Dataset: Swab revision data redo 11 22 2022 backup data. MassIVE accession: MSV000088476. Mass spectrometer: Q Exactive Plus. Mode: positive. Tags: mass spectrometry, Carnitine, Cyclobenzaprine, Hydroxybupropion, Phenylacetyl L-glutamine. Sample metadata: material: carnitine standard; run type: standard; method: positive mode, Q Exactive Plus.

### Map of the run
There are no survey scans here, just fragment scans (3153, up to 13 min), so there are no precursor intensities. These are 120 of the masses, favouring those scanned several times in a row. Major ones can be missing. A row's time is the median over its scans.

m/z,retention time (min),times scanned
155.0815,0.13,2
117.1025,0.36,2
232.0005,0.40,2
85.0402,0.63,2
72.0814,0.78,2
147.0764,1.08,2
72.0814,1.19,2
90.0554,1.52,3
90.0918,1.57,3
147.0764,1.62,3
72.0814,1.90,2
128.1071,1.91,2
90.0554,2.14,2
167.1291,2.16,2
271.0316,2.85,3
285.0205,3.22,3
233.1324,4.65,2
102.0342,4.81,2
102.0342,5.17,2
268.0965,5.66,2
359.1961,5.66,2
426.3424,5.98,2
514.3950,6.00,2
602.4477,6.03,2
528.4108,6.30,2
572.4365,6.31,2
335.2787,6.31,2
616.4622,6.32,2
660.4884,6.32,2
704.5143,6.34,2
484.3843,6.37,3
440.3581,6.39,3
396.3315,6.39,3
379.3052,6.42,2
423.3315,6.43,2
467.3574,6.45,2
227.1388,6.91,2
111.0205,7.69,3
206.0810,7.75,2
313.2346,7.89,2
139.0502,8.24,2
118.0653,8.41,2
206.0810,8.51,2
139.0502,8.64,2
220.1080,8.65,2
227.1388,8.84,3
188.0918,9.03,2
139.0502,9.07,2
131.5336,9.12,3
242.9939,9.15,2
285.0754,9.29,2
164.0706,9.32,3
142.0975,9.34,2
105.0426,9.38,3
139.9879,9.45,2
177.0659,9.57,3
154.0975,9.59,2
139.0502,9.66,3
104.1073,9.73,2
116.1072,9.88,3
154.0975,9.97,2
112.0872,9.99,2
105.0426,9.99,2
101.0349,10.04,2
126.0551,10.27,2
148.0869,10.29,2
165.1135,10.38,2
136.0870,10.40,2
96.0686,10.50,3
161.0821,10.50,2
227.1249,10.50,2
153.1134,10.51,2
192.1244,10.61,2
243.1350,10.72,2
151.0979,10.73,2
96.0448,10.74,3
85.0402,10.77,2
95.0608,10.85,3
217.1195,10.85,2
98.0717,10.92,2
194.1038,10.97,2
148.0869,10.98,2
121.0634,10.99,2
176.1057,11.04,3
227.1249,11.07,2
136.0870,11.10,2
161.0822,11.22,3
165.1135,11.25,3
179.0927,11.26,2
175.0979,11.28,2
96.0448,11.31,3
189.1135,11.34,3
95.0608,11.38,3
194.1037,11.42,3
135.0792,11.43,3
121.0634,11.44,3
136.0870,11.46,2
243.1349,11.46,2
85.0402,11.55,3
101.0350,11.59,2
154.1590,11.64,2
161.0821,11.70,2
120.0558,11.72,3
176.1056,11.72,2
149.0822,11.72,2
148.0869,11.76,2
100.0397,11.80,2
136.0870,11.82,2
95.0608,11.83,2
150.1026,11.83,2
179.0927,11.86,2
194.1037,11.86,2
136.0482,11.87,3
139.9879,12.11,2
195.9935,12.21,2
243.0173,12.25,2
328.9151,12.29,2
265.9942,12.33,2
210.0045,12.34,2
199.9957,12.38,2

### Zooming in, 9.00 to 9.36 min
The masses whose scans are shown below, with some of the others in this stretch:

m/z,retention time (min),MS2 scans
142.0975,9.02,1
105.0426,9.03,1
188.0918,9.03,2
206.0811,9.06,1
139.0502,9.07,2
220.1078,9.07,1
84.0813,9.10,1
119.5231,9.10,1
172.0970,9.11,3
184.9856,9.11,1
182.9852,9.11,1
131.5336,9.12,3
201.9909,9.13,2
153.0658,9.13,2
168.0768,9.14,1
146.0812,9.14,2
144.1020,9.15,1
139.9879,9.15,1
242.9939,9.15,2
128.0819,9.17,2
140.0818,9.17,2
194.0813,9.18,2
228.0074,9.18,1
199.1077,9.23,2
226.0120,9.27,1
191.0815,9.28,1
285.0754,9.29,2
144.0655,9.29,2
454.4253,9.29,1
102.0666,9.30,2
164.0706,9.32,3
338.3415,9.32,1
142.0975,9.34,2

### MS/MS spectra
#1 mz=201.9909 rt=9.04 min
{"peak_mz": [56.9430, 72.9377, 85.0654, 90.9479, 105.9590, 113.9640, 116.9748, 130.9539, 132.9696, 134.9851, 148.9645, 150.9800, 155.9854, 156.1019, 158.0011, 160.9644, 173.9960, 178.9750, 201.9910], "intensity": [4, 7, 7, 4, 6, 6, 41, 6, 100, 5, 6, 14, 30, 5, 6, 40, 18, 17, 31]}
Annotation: Likely inorganic or metal-containing ion. (p = 0.80)

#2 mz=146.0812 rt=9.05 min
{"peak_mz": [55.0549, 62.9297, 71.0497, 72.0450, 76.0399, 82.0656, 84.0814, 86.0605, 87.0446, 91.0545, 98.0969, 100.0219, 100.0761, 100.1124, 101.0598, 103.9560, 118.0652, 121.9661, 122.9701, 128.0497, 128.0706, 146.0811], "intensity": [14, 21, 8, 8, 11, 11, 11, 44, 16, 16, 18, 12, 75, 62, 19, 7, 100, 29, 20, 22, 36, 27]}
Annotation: Ion C6H12NO3+, likely [M+H]+ of C6H11NO3; structure open.

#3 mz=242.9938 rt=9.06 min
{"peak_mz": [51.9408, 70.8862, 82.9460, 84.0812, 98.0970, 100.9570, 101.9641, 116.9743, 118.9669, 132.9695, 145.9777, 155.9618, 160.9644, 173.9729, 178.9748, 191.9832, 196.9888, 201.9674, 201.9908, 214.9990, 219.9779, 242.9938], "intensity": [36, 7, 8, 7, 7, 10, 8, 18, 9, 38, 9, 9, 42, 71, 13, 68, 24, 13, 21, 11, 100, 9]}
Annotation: Likely inorganic or metal-containing ion. (p = 0.80)

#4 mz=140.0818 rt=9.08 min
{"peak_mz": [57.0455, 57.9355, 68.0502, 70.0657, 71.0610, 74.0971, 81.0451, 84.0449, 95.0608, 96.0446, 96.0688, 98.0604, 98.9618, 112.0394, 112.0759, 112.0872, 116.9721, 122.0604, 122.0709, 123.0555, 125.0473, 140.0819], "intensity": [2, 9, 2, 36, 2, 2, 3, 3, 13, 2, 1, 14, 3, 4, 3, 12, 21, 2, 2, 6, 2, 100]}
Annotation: Ion C6H10N3O+, likely [M+H]+ of C6H9N3O; structure open. (p = 0.86).
Peaks: 140.0819: C6H10N3O+ (precursor); 123.0555: C6H7N2O+ (NH3 lost); 122.0709: C6H8N3+ (H2O lost); 112.0872: C5H10N3+ (CO lost); 98.0604: C5H8NO+ (CH2N2 lost); 96.0446: C5H6NO+ (CH4N2 lost); 95.0608: C5H7N2+ (CH3NO lost); 84.0449: C4H6NO+ (C2H4N2 lost); 81.0451: C4H5N2+ (C2H5NO lost); 71.0610: C3H7N2+ (C3H3NO lost); 70.0657: C4H8N+ (C2H2N2O lost); 68.0502: C4H6N+ (C2H4N2O lost); 57.0455: C2H5N2+ (C4H5NO lost)

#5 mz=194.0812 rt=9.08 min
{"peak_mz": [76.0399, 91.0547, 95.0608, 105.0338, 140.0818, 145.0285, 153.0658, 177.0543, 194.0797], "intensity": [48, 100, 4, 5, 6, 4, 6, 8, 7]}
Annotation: [M+H]+ of C10H11NO3; a weak lead is Phenylacetylglycine, O=C(O)CNC(=O)Cc1ccccc1 or something close to it. (p = 0.52).
Chance of each structure for C10H11NO3 [M+H]+: Phenylacetylglycine, O=C(O)CNC(=O)Cc1ccccc1 (0.36); something else (0.64)
Peaks: 194.0797: C10H12NO3+ (precursor); 177.0543: C10H9O3+ (NH3 lost); 145.0285: C9H5O2+; 105.0338: C7H5O+ (C3H7NO2 lost); 91.0547: C7H7+ (C3H5NO3 lost); 76.0399: C2H6NO2+ (C8H6O lost)

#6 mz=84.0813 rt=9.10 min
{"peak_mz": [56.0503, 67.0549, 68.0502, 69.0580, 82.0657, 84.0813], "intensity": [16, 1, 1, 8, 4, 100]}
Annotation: Ion C5H10N+, likely [M+H]+ of C5H9N; structure open. (p = 0.73).
Chance of each structure for C5H9N [M+H]+: Pentanenitrile, CCCCC#N (0.13); N-ethylcyclopropen-1-amine, CCNC1=CC1 (0.04); something else (0.83)
Peaks: 84.0813: C5H10N+ (precursor); 68.0502: C4H6N+ (CH4 lost); 67.0549: C5H7+ (NH3 lost); 56.0503: C3H6N+ (C2H4 lost)

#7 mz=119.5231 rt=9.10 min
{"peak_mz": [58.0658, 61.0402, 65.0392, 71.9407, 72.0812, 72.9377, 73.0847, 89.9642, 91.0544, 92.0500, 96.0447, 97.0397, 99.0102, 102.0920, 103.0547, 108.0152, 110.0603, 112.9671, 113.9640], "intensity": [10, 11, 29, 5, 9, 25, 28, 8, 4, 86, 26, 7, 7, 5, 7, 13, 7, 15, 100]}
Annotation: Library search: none. Formula: undetermined.

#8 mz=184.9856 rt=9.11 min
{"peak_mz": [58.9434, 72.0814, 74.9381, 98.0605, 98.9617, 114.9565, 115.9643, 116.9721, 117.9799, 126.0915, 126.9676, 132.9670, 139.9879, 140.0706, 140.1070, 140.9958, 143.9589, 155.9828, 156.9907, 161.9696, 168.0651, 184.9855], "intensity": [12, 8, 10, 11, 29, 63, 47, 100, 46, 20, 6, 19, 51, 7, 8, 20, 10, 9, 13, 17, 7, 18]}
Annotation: Likely inorganic or metal-containing ion. (p = 0.80)

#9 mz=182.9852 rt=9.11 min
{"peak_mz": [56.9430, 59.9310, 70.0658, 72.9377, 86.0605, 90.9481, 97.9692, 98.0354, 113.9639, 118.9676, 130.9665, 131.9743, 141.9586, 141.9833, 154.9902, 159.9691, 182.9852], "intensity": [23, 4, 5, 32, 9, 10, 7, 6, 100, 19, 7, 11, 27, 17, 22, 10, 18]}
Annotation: Likely inorganic or metal-containing ion. (p = 0.80)

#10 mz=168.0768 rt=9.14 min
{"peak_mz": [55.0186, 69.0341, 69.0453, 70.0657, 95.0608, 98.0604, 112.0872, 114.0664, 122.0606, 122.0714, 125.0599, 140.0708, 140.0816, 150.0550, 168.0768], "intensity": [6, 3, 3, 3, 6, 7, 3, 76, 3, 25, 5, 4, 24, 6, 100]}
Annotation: The ion is C7H10N3O2+. (p = 0.98).
Peaks: 168.0768: C7H10N3O2+ (precursor); 140.0816: C6H10N3O+ (CO lost); 122.0714: C6H8N3+ (CH2O2 lost); 114.0664: C4H8N3O+ (C3H2O lost); 112.0872: C5H10N3+ (C2O2 lost); 98.0604: C5H8NO+ (C2H2N2O lost); 95.0608: C5H7N2+ (C2H3NO2 lost); 70.0657: C4H8N+ (C3H2N2O2 lost); 69.0453: C3H5N2+ (C4H5NO2 lost); 69.0341: C4H5O+ (C3H5N3O lost); 55.0186: C3H3O+ (C4H7N3O lost)

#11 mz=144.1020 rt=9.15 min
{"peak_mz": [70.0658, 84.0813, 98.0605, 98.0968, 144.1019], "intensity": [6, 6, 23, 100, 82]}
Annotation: The ion is C7H14NO2+. (p = 1.00).
Peaks: 144.1019: C7H14NO2+ (precursor); 98.0968: C6H12N+ (CH2O2 lost); 98.0605: C5H8NO+ (C2H6O lost); 84.0813: C5H10N+ (C2H4O2 lost); 70.0658: C4H8N+ (C3H6O2 lost)

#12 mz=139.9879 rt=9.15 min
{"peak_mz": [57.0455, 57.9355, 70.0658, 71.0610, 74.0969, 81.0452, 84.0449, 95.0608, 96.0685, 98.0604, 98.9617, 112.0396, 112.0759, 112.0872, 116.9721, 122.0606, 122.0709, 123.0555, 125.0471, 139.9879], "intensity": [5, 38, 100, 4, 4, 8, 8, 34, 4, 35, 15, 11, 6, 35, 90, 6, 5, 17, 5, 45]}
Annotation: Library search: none. Formula: undetermined.

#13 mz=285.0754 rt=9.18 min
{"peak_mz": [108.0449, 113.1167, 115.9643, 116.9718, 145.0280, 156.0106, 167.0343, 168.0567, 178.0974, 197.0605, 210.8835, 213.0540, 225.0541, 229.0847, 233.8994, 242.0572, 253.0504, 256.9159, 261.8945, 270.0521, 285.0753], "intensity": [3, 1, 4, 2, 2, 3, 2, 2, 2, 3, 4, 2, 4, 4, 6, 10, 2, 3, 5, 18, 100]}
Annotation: Ion C16H13O5+, likely [M+H]+ of C16H12O5; structure open. (p = 0.83).
Chance of each structure for C16H12O5 [M+H]+: biochanin A, COc1ccc(-c2coc3cc(O)cc(O)c3c2=O)cc1 (0.16); Prunetin, COc1cc(O)c2c(=O)c(-c3ccc(O)cc3)coc2c1 (0.06); Glycitein, COc1cc2c(=O)c(-c3ccc(O)cc3)coc2cc1O (0.06); Genkwanin, COc1cc(O)c2c(=O)cc(-c3ccc(O)cc3)oc2c1 (0.03); something else (0.69)
Peaks: 285.0753: C16H13O5+ (precursor); 270.0521: C15H10O5+•; 253.0504: C15H9O4+ (CH4O lost); 242.0572: C14H10O4+•; 225.0541: C14H9O3+ (C2H4O2 lost); 213.0540: C13H9O3+ (C3H4O2 lost); 197.0605: C13H9O2+ (C3H4O3 lost); 168.0567: C12H8O+•; 167.0343: C8H7O4+ (C8H6O lost); 145.0280: C9H5O2+ (C7H8O3 lost)

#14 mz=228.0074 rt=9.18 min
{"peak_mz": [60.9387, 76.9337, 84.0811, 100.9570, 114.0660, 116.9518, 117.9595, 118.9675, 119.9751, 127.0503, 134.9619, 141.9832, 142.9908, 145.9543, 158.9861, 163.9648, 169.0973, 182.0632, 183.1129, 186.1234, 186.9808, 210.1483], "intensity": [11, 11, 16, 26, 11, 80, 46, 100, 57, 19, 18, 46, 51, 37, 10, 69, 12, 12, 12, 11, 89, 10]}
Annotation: Likely inorganic or metal-containing ion. (p = 0.80)

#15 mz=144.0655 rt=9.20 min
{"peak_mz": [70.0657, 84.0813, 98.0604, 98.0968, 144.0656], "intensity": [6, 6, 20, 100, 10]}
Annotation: Ion C6H10NO3+, likely [M+H]+ of C6H9NO3; structure open.

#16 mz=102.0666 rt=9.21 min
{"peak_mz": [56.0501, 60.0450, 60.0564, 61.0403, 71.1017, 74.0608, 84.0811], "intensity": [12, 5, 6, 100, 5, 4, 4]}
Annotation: Best ion formula, uncertain: C3H8N3O+. (p = 0.84).
Peaks: 60.0450: C2H6NO+ (CH2N2 lost)

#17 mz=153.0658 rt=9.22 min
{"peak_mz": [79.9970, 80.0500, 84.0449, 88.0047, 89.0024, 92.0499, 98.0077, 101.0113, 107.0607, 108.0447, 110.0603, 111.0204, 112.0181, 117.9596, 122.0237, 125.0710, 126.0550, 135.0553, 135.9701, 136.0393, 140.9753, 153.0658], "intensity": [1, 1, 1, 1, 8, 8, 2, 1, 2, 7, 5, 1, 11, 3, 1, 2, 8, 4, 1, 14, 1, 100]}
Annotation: Ion C7H9N2O2+, likely [M+H]+ of C7H8N2O2; structure open. (p = 0.97).
Chance of each structure for C7H8N2O2 [M+H]+: N1-Methyl-2-pyridone-5-carboxamide, Cn1cc(C(N)=O)ccc1=O (0.24); something else (0.76)
Peaks: 153.0658: C7H9N2O2+ (precursor); 136.0393: C7H6NO2+ (NH3 lost); 135.0553: C7H7N2O+ (H2O lost); 126.0550: C6H8NO2+ (HCN lost); 125.0710: C6H9N2O+ (CO lost); 122.0237: C6H4NO2+ (CH5N lost); 110.0603: C6H8NO+ (HNCO lost); 108.0447: C6H6NO+ (CH3NO lost); 107.0607: C6H7N2+ (CH2O2 lost); 92.0499: C6H6N+ (CH3NO2 lost); 84.0449: C4H6NO+ (C3H3NO lost); 80.0500: C5H6N+ (C2H3NO2 lost)

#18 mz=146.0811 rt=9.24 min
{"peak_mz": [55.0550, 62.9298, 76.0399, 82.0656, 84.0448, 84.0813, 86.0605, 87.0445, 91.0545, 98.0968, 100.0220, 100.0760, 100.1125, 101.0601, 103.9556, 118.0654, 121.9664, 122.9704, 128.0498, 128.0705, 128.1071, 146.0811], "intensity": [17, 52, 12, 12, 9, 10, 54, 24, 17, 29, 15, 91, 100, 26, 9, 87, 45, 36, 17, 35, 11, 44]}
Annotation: Ion C6H12NO3+, likely [M+H]+ of C6H11NO3; structure open.

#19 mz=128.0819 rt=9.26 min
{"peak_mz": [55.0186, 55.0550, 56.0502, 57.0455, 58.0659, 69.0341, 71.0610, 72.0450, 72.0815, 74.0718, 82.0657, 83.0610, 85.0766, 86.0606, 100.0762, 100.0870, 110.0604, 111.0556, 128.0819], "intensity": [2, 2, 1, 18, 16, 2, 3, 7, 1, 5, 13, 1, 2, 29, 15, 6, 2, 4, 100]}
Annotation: The ion is C5H10N3O+. (p = 1.00).
Peaks: 128.0819: C5H10N3O+ (precursor); 111.0556: C5H7N2O+ (NH3 lost); 100.0870: C4H10N3+ (CO lost); 86.0606: C4H8NO+ (CH2N2 lost); 85.0766: C4H9N2+ (HNCO lost); 83.0610: C4H7N2+ (CH3NO lost); 72.0815: C4H10N+ (CN2O lost); 72.0450: C3H6NO+ (C2H4N2 lost); 71.0610: C3H7N2+ (C2H3NO lost); 69.0341: C4H5O+ (CH5N3 lost); 58.0659: C3H8N+ (C2H2N2O lost); 57.0455: C2H5N2+ (C3H5NO lost); 56.0502: C3H6N+ (C2H4N2O lost); 55.0550: C4H7+ (CH3N3O lost); 55.0186: C3H3O+ (C2H7N3 lost)

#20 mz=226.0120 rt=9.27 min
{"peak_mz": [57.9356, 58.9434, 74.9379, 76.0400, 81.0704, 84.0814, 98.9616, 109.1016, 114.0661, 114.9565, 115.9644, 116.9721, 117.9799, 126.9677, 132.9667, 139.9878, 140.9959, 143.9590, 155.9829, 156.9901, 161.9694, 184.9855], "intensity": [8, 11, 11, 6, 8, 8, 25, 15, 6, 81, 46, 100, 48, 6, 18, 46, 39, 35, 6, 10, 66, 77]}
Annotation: Likely inorganic or metal-containing ion. (p = 0.80)

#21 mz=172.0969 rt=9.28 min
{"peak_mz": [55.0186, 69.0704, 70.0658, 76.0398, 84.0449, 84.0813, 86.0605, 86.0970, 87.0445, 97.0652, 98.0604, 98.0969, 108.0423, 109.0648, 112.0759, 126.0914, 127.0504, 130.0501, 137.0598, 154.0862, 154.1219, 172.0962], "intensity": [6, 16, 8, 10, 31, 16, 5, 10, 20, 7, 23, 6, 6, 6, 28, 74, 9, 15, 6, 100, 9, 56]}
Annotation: Ion C8H14NO3+, likely [M+H]+ of C8H13NO3; structure open. (p = 0.88).
Peaks: 172.0962: C8H14NO3+ (precursor); 154.0862: C8H12NO2+ (H2O lost); 137.0598: C8H9O2+ (H2O + NH3 lost); 130.0501: C5H8NO3+ (C3H6 lost); 126.0914: C7H12NO+ (CH2O2 lost); 112.0759: C6H10NO+ (C2H4O2 lost); 109.0648: C7H9O+ (CH5NO2 lost); 98.0969: C6H12N+ (C2H2O3 lost); 98.0604: C5H8NO+ (C3H6O2 lost); 97.0652: C6H9O+ (C2H5NO2 lost); 87.0445: C4H7O2+ (C4H7NO lost); 86.0970: C5H12N+ (C3H2O3 lost); 86.0605: C4H8NO+ (C4H6O2 lost); 84.0813: C5H10N+ (C3H4O3 lost); 84.0449: C4H6NO+ (C4H8O2 lost); 76.0398: C2H6NO2+ (C6H8O lost); 70.0658: C4H8N+ (C4H6O3 lost); 69.0704: C5H9+ (C3H5NO3 lost); 55.0186: C3H3O+ (C5H11NO2 lost)

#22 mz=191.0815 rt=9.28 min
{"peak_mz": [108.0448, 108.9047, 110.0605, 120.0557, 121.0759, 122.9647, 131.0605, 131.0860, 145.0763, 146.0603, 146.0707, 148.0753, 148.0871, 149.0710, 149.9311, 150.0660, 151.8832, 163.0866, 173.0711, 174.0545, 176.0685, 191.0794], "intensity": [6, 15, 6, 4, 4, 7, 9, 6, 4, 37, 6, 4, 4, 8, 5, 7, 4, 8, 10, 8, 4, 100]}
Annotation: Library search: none. Formula: undetermined. Neutral losses: H2O to 173.0711, CO to 163.0866, CH3NO to 146.0603, C2H4O2 to 131.0605. By mass alone: 145.0763 C9H9N2+, 131.0605 C8H7N2+, 121.0759 C7H9N2+, 120.0557 C6H6N3+, 110.0605 C6H8NO+, 108.0448 C6H6NO+.

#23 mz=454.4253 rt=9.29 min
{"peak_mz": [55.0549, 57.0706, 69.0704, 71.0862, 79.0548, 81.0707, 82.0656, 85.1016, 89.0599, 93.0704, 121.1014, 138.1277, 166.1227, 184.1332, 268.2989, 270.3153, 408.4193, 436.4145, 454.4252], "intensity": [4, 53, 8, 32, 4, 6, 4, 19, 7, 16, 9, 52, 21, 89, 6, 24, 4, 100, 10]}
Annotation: Likely 10-(octadecylamino)-10-oxodecanoic acid, CCCCCCCCCCCCCCCCCCNC(=O)CCCCCCCCC(=O)O or a close isomer (C28H55NO3, [M+H]+). (p = 0.74). Likely class: Fatty Acyls.
Peaks: 454.4252: C28H56NO3+ (precursor); 436.4145: C28H54NO2+ (H2O lost); 408.4193: C27H54NO+ (CH2O2 lost); 270.3153: C18H40N+ (C10H16O3 lost); 184.1332: C10H18NO2+; 166.1227: C10H16NO+; 138.1277: C9H16N+; 121.1014: C9H13+; 93.0704: C7H9+; 85.1016: C6H13+; 82.0656: C5H8N+; 81.0707: C6H9+; 79.0548: C6H7+; 71.0862: C5H11+; 69.0704: C5H9+; 57.0706: C4H9+; 55.0549: C4H7+

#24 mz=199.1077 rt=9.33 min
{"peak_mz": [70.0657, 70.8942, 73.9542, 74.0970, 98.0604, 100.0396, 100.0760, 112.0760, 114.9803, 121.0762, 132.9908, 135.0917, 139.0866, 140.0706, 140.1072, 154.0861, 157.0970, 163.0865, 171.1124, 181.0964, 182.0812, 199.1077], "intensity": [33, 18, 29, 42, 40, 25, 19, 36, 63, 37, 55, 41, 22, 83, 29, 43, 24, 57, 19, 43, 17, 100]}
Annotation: The ion is C9H15N2O3+. (p = 0.99).
Peaks: 199.1077: C9H15N2O3+ (precursor); 182.0812: C9H12NO3+ (NH3 lost); 171.1124: C8H15N2O2+ (CO lost); 163.0865: C9H11N2O+ (2 H2O lost); 157.0970: C7H13N2O2+ (C2H2O lost); 154.0861: C8H12NO2+ (CH3NO lost); 140.1072: C8H14NO+ (CHNO2 lost); 140.0706: C7H10NO2+ (C2H5NO lost); 139.0866: C7H11N2O+ (C2H4O2 lost); 135.0917: C8H11N2+ (CH2O2 + H2O lost); 121.0762: C7H9N2+ (C2H6O3 lost); 112.0760: C6H10NO+ (C3H5NO2 lost); 100.0760: C5H10NO+ (C4H5NO2 lost); 100.0396: C4H6NO2+ (C5H9NO lost); 98.0604: C5H8NO+ (C4H7NO2 lost); 74.0970: C4H12N+ (C5H3NO3 lost); 70.0657: C4H8N+ (C5H7NO3 lost)

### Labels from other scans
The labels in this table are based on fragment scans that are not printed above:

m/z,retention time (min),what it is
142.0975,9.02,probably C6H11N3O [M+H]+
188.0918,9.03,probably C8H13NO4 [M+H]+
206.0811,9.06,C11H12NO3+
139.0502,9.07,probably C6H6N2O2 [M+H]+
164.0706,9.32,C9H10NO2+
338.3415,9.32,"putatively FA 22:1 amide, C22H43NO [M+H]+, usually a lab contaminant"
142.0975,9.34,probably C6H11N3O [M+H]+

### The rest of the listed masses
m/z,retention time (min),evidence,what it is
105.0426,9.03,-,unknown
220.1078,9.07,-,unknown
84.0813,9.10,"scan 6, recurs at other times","probably C5H9N [M+H]+ (perhaps background, or a peak's tail)"
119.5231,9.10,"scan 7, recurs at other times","unknown (perhaps background, or a peak's tail)"
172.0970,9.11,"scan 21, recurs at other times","probably C8H13NO3 [M+H]+ (perhaps background, or a peak's tail)"
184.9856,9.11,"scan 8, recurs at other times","probably an inorganic or metal-containing ion (perhaps background, or a peak's tail)"
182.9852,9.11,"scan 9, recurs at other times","probably an inorganic or metal-containing ion (perhaps background, or a peak's tail)"
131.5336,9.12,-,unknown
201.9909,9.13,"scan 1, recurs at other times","probably an inorganic or metal-containing ion (perhaps background, or a peak's tail)"
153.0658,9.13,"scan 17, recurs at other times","probably C7H8N2O2 [M+H]+ (perhaps background, or a peak's tail)"
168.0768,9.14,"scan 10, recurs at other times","C7H10N3O2+ (perhaps background, or a peak's tail)"
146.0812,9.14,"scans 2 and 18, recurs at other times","probably C6H11NO3 [M+H]+ (perhaps background, or a peak's tail)"
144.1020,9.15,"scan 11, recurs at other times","C7H14NO2+ (perhaps background, or a peak's tail)"
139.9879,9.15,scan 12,unknown
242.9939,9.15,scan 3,probably an inorganic or metal-containing ion
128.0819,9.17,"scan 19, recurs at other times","C5H10N3O+ (perhaps background, or a peak's tail)"
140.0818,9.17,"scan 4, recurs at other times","probably C6H9N3O [M+H]+ (perhaps background, or a peak's tail)"
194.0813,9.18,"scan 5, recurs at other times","tentatively Phenylacetylglycine or an isomer, C10H11NO3 [M+H]+ (perhaps background, or a peak's tail)"
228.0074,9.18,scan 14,probably an inorganic or metal-containing ion
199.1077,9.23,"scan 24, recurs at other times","C9H15N2O3+ (perhaps background, or a peak's tail)"
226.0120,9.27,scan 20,probably an inorganic or metal-containing ion
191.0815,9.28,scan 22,unknown
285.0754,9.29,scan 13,probably C16H12O5 [M+H]+
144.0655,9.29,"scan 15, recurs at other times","probably C6H9NO3 [M+H]+ (perhaps background, or a peak's tail)"
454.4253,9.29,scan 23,"likely 10-(octadecylamino)-10-oxodecanoic acid or an isomer, C28H55NO3 [M+H]+, usually a lab contaminant"
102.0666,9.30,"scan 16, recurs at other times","tentatively C3H8N3O+ (perhaps background, or a peak's tail)"